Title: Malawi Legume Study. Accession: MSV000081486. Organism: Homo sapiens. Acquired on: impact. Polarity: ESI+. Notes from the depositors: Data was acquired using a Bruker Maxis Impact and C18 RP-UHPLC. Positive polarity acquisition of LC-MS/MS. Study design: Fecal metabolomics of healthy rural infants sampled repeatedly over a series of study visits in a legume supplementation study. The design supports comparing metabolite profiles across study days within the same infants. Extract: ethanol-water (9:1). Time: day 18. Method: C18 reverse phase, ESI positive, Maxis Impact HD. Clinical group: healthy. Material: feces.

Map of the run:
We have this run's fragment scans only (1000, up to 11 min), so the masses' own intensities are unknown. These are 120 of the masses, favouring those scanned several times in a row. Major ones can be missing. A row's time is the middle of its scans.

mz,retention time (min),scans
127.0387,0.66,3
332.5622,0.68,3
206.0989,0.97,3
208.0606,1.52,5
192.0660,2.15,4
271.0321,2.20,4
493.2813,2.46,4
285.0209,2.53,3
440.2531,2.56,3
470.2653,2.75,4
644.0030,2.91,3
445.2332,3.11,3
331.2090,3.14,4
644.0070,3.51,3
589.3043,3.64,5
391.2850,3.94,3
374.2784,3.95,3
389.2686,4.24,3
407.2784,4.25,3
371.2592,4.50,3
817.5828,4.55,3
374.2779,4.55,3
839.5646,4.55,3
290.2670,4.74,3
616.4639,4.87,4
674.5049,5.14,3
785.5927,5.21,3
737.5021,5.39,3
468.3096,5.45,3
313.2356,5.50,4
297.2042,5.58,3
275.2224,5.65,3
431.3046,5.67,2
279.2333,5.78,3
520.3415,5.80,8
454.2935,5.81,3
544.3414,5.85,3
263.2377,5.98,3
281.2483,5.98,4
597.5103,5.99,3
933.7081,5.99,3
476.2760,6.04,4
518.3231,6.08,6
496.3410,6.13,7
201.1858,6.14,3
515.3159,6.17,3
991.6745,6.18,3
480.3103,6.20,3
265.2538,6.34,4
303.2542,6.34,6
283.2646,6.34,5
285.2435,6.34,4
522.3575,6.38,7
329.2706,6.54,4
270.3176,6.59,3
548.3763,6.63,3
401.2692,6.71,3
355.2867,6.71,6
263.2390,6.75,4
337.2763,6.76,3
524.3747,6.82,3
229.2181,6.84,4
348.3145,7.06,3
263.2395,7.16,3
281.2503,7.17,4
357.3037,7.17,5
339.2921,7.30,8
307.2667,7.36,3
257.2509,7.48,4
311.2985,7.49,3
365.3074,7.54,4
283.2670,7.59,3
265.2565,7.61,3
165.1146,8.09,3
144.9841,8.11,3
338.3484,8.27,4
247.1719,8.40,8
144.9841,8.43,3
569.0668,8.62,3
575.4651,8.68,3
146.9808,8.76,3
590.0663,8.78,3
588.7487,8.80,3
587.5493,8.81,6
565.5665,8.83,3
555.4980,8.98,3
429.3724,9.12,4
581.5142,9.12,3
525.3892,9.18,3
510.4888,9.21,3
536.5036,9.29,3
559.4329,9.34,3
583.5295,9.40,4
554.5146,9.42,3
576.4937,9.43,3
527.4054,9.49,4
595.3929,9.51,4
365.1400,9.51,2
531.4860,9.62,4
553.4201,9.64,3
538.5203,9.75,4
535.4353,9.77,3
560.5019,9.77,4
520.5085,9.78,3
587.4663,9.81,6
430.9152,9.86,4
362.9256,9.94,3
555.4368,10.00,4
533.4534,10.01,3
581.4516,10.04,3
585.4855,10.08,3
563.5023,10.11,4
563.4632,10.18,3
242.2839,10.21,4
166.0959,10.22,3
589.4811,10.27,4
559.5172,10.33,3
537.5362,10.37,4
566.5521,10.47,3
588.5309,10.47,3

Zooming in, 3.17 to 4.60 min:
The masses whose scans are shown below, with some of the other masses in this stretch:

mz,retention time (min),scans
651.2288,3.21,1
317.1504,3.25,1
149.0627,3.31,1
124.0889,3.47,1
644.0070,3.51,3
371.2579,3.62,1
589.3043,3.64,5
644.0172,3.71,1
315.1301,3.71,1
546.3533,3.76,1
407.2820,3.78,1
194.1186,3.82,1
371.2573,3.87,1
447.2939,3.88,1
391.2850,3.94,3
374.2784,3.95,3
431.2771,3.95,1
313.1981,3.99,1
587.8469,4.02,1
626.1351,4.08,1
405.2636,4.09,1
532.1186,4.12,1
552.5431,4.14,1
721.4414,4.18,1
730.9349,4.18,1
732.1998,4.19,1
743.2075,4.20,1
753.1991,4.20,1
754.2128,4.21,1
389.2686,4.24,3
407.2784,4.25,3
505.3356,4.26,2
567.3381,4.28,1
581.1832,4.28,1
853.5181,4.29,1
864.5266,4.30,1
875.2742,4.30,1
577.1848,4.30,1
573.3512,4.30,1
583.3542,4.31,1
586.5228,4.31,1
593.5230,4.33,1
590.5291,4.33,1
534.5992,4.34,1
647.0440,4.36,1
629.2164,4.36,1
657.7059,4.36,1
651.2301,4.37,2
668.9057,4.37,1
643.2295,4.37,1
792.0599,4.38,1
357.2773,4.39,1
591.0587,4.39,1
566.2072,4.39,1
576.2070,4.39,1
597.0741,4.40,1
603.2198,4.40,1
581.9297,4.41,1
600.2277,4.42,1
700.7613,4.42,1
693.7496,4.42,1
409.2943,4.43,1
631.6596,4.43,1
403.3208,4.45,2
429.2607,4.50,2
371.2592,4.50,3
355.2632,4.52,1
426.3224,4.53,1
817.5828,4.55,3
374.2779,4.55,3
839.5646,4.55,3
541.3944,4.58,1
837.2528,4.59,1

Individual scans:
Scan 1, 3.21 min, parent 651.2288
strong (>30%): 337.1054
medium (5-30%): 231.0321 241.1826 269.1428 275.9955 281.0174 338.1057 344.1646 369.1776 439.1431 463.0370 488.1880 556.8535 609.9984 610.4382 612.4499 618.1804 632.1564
[2M+Na]+ of C18H18O5; best candidate, uncertain: Diethylene glycol dibenzoate, O=C(OCCOCCOC(=O)c1ccccc1)c1ccccc1. Another ion of the same compound would help confirm this. Estimated probability 0.52.

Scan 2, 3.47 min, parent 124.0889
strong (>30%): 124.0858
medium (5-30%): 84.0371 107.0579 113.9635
Ion formula probably C6H10N3+. A better scan would help confirm this.

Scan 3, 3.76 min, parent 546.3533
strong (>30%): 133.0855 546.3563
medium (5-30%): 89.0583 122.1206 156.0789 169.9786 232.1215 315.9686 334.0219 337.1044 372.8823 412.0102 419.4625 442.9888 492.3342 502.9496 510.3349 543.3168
The ion is C30H48N3O6+. A better scan would help confirm this.

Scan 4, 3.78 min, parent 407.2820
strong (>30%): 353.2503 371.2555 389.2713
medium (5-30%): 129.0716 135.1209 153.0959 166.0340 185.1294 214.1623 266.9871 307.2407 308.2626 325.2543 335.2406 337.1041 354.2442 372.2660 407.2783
Fragment formulas: 389.2713 C24H37O4+, 371.2555 C24H35O3+, 353.2503 C24H33O2+, 325.2543 C23H33O+, 307.2407 C23H31+, 129.0716 C10H9+. The ion is C24H39O5+. Estimated probability 0.99.
Candidates for C24H38O5 [M+H]+, with the chance of each:
- 0.07 3-alpha-7-beta-12-keto, CC(CCC(=O)O)C1CCC2C3C(O)CC4CC(O)CCC4(C)C3CC(=O)C12C
- 0.04 3alpha,9alpha-Dihydroxy-11-oxo-5beta-cholan-24-oic Acid, CC(CCC(=O)O)C1CCC2C3CCC4CC(O)CCC4(C)C3(O)C(=O)CC12C
- 0.04 3alpha,12beta-Dihydroxy-11-oxo-5beta-cholan-24-oic Acid, CC(CCC(=O)O)C1CCC2C3CCC4CC(O)CCC4(C)C3C(=O)C(O)C12C
- 0.85 something else

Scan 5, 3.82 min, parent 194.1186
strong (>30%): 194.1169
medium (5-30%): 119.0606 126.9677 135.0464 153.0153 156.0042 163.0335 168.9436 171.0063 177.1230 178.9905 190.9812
Ion formula probably C11H16NO2+. A better scan would help confirm this.

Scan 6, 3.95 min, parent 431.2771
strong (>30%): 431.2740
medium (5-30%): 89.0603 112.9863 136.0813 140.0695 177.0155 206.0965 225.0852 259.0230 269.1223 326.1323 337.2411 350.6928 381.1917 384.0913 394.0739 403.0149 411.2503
Ion formula probably C24H40NaO5+. A better scan would help confirm this.

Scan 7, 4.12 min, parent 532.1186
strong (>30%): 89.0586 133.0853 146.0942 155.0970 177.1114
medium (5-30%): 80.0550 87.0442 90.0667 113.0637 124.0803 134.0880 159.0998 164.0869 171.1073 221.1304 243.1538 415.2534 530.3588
Small ions: 89.0586 C4H9O2+, 87.0442 C4H7O2+. Commonly read as 89.0586 (polyethylene glycol unit), though other structures fit. Ranked ion formulas (unconfirmed): C25H21F3N3O5S+ 0.36.

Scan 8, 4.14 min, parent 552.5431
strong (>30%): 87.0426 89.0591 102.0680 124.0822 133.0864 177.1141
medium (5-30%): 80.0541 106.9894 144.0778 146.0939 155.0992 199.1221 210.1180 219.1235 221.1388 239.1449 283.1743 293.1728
Small ions: 89.0591 C4H9O2+, 87.0426 C4H7O2+. Commonly read as 89.0591 (polyethylene glycol unit), though other structures fit.

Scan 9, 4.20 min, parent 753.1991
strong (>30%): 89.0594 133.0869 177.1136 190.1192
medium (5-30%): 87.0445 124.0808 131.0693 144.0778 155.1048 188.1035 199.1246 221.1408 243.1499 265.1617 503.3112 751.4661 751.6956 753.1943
Small ions: 89.0594 C4H9O2+, 87.0445 C4H7O2+. Commonly read as 89.0594 (polyethylene glycol unit), though other structures fit.

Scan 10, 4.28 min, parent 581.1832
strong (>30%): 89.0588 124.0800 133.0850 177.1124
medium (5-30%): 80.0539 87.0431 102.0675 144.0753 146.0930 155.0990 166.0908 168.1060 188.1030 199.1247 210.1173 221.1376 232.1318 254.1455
Small ions: 89.0588 C4H9O2+, 87.0431 C4H7O2+. Commonly read as 89.0588 (polyethylene glycol unit), though other structures fit.

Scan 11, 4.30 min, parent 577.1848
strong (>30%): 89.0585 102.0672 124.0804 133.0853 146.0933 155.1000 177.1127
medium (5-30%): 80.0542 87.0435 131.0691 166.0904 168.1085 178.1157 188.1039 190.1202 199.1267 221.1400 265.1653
Small ions: 89.0585 C4H9O2+, 87.0435 C4H7O2+. Commonly read as 89.0585 (polyethylene glycol unit), though other structures fit.

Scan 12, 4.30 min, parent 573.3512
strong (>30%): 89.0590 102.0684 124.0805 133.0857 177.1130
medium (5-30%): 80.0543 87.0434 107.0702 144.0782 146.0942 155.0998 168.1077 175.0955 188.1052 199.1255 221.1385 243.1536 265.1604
Fragments: 177.1130 C8H17O4+, 133.0857 C6H13O3+, 89.0590 C4H9O2+. Ion formula probably C26H53O13+. Estimated probability 0.54.

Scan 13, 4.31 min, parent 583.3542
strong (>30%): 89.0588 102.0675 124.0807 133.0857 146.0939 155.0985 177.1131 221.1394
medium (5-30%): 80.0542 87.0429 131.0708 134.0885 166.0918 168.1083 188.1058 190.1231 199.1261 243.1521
Small ions: 89.0588 C4H9O2+, 87.0429 C4H7O2+. Commonly read as 89.0588 (polyethylene glycol unit), though other structures fit.

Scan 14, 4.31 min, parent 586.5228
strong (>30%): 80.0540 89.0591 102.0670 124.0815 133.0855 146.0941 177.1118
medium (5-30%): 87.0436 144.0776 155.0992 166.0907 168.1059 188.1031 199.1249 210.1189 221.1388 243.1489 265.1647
Small ions: 89.0591 C4H9O2+, 87.0436 C4H7O2+. Commonly read as 89.0591 (polyethylene glycol unit), though other structures fit.

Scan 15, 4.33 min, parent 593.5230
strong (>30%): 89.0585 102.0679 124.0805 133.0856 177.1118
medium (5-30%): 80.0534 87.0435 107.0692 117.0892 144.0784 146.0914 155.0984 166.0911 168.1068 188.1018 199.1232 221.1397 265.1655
Small ions: 107.0692 C4H11O3+, 89.0585 C4H9O2+, 87.0435 C4H7O2+. Commonly read as 89.0585 (polyethylene glycol unit), though other structures fit.

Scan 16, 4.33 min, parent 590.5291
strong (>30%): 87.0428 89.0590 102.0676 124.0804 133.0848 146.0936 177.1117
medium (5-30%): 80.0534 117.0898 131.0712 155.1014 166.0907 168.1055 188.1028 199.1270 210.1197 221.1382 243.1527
Small ions: 89.0590 C4H9O2+, 87.0428 C4H7O2+. Commonly read as 89.0590 (polyethylene glycol unit), though other structures fit.

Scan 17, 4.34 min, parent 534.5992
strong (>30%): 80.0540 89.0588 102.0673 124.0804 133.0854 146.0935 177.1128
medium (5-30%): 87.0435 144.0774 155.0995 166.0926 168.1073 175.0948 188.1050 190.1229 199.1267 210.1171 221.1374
Small ions: 89.0588 C4H9O2+, 87.0435 C4H7O2+. Commonly read as 89.0588 (polyethylene glycol unit), though other structures fit.

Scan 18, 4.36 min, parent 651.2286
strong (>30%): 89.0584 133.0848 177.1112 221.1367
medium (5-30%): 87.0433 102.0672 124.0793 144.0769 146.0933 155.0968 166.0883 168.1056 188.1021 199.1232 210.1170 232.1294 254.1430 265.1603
Ion formula probably C36H36NaO10+. A better scan would help confirm this. Estimated probability 0.63.

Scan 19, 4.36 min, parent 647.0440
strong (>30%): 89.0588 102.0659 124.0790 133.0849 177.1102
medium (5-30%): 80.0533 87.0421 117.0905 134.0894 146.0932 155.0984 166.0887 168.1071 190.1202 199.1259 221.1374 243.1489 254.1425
Small ions: 89.0588 C4H9O2+, 87.0421 C4H7O2+. Commonly read as 89.0588 (polyethylene glycol unit), though other structures fit.

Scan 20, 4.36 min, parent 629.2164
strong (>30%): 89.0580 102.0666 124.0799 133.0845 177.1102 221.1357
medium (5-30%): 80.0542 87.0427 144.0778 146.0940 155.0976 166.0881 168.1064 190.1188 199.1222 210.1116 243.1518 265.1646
Small ions: 89.0580 C4H9O2+, 87.0427 C4H7O2+. Commonly read as 89.0580 (polyethylene glycol unit), though other structures fit.

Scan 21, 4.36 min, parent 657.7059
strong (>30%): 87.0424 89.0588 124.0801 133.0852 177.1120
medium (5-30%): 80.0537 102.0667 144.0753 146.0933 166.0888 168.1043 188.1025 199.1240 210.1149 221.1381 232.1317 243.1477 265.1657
Small ions: 89.0588 C4H9O2+, 87.0424 C4H7O2+. Commonly read as 89.0588 (polyethylene glycol unit), though other structures fit.

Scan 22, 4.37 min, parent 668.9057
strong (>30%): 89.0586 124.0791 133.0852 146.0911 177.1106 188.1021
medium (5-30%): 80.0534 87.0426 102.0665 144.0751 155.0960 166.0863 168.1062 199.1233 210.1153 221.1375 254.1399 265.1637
Small ions: 144.0751 C5H10N3O2+, 89.0586 C4H9O2+, 87.0426 C4H7O2+. Commonly read as 89.0586 (polyethylene glycol unit), though other structures fit.

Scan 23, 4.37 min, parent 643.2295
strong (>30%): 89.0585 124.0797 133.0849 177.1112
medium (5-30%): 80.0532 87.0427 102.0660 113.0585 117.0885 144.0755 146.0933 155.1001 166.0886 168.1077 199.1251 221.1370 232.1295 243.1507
Small ions: 89.0585 C4H9O2+, 87.0427 C4H7O2+. Commonly read as 89.0585 (polyethylene glycol unit), though other structures fit.

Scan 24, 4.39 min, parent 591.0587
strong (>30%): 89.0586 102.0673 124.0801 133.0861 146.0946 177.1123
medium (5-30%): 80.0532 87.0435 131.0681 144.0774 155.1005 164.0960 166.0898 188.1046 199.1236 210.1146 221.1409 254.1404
Small ions: 89.0586 C4H9O2+, 87.0435 C4H7O2+. Commonly read as 89.0586 (polyethylene glycol unit), though other structures fit.

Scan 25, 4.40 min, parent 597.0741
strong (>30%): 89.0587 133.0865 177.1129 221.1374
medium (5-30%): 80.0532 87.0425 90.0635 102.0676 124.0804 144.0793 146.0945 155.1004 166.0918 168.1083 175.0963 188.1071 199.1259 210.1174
Small ions: 89.0587 C4H9O2+, 87.0425 C4H7O2+. Commonly read as 89.0587 (polyethylene glycol unit), though other structures fit.

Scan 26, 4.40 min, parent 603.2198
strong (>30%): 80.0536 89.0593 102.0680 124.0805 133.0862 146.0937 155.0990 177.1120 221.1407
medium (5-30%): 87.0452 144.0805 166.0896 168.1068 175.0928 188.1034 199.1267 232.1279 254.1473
Small ions: 89.0593 C4H9O2+, 87.0452 C4H7O2+. Commonly read as 89.0593 (polyethylene glycol unit), though other structures fit.

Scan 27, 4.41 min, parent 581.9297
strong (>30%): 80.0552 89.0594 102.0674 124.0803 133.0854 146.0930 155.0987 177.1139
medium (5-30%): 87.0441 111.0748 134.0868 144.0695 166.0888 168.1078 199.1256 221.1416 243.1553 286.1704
Small ions: 89.0594 C4H9O2+, 87.0441 C4H7O2+. Commonly read as 89.0594 (polyethylene glycol unit), though other structures fit.

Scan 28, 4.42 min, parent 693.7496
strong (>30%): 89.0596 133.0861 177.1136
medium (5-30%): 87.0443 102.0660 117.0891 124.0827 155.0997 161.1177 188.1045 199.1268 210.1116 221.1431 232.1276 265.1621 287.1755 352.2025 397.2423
Small ions: 89.0596 C4H9O2+, 87.0443 C4H7O2+. Commonly read as 89.0596 (polyethylene glycol unit), though other structures fit.

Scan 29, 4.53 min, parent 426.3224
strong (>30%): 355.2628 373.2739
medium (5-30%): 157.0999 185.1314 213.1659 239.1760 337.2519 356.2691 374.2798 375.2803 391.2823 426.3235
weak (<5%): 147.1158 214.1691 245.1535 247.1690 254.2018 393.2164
Fragment formulas: 391.2823 C24H39O4+, 373.2739 C24H37O3+, 355.2628 C24H35O2+, 213.1659 C16H21+. [M+NH4]+ of C24H40O5. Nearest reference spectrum cholic acid, CC(CCC(=O)O)C1CCC2C3C(O)CC4CC(O)CCC4(C)C3CC(O)C12C; the fit is partial, so an isomer is as likely.

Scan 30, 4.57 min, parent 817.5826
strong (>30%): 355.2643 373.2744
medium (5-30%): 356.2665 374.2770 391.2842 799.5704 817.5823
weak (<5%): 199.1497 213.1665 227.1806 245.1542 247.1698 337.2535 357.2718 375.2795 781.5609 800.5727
Elutes with scan 29, and the two masses fit one molecule, C24H40O5, as [M+NH4]+ there and [2M+H]+ here. That would make the ion C48H81O10+.

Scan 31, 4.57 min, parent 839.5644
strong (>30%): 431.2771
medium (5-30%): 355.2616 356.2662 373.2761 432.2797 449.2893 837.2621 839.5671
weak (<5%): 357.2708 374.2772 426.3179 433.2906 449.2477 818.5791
Comes out with scan 29, and the two masses fit one molecule, C24H40O5, as [M+NH4]+ there and [2M+Na]+ here. So this ion is probably C48H80NaO10+.

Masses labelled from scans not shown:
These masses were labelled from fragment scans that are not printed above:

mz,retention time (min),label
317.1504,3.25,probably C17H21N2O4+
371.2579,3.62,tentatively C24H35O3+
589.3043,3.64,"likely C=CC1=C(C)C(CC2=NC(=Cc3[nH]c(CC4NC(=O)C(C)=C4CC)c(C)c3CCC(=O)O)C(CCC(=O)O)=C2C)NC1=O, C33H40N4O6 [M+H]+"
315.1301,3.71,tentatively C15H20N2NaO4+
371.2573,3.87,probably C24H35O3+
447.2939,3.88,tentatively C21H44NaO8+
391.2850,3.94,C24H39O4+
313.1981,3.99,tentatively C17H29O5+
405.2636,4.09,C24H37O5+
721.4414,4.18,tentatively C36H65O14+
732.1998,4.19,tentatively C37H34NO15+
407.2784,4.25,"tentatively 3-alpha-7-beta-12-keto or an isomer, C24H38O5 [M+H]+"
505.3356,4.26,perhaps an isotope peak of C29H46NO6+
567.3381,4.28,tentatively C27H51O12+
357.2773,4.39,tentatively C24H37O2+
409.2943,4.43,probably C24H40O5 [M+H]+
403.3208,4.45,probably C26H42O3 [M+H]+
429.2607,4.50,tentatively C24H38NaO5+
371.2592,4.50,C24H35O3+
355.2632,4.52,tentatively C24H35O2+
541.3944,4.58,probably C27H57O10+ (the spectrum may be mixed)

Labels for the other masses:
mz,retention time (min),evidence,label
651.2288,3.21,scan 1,"tentatively Diethylene glycol dibenzoate, C18H18O5 [2M+Na]+, usually a lab contaminant"
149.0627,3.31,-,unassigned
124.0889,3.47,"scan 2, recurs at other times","tentatively C6H10N3+ (perhaps background, or a peak's tail)"
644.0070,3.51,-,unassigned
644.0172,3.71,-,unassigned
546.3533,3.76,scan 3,probably C30H48N3O6+
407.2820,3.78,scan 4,C24H39O5+
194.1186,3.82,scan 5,tentatively C11H16NO2+
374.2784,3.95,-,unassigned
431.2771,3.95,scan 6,tentatively C24H40NaO5+
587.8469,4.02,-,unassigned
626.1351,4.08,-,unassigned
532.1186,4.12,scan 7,unassigned
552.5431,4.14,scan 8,unassigned
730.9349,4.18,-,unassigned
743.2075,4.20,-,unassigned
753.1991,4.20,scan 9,unassigned
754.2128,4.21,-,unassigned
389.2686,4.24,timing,probably [M+H-H2O]+ of the molecule that gives 407.2784 (tentatively 3-alpha-7-beta-12-keto or an isomer)
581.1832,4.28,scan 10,unassigned
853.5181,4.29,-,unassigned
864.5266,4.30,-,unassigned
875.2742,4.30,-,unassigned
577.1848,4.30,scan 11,unassigned
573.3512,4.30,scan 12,tentatively C26H53O13+
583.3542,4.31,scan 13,unassigned
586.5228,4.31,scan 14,unassigned
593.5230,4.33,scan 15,unassigned
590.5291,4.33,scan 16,unassigned
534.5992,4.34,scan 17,unassigned
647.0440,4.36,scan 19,unassigned
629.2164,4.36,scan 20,unassigned
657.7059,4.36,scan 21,unassigned
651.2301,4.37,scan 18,tentatively C36H36NaO10+
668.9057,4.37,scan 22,unassigned
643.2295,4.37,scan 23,unassigned
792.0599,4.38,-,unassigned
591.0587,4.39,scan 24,unassigned
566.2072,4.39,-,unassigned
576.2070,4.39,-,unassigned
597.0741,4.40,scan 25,unassigned
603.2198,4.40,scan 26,unassigned
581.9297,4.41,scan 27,unassigned
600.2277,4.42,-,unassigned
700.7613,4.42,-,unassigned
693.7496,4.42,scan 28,unassigned
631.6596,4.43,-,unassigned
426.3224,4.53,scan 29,"tentatively cholic acid or an isomer, C24H40O5 [M+NH4]+"
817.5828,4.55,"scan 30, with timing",probably [2M+H]+ of the molecule that gives 426.3224 (tentatively cholic acid or an isomer)
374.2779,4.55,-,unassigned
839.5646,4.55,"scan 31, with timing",probably [2M+Na]+ of the molecule that gives 426.3224 (tentatively cholic acid or an isomer)
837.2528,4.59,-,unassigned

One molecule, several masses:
- At 4.25 min, 2 masses probably come from one molecule, tentatively 3-alpha-7-beta-12-keto or an isomer (C24H38O5): 407.2784 [M+H]+ and 389.2686 [M+H-H2O]+.
- At 4.53 min, 3 masses probably come from one molecule, tentatively cholic acid or an isomer (C24H40O5): 426.3224 [M+NH4]+, 817.5828 [2M+H]+ and 839.5646 [2M+Na]+.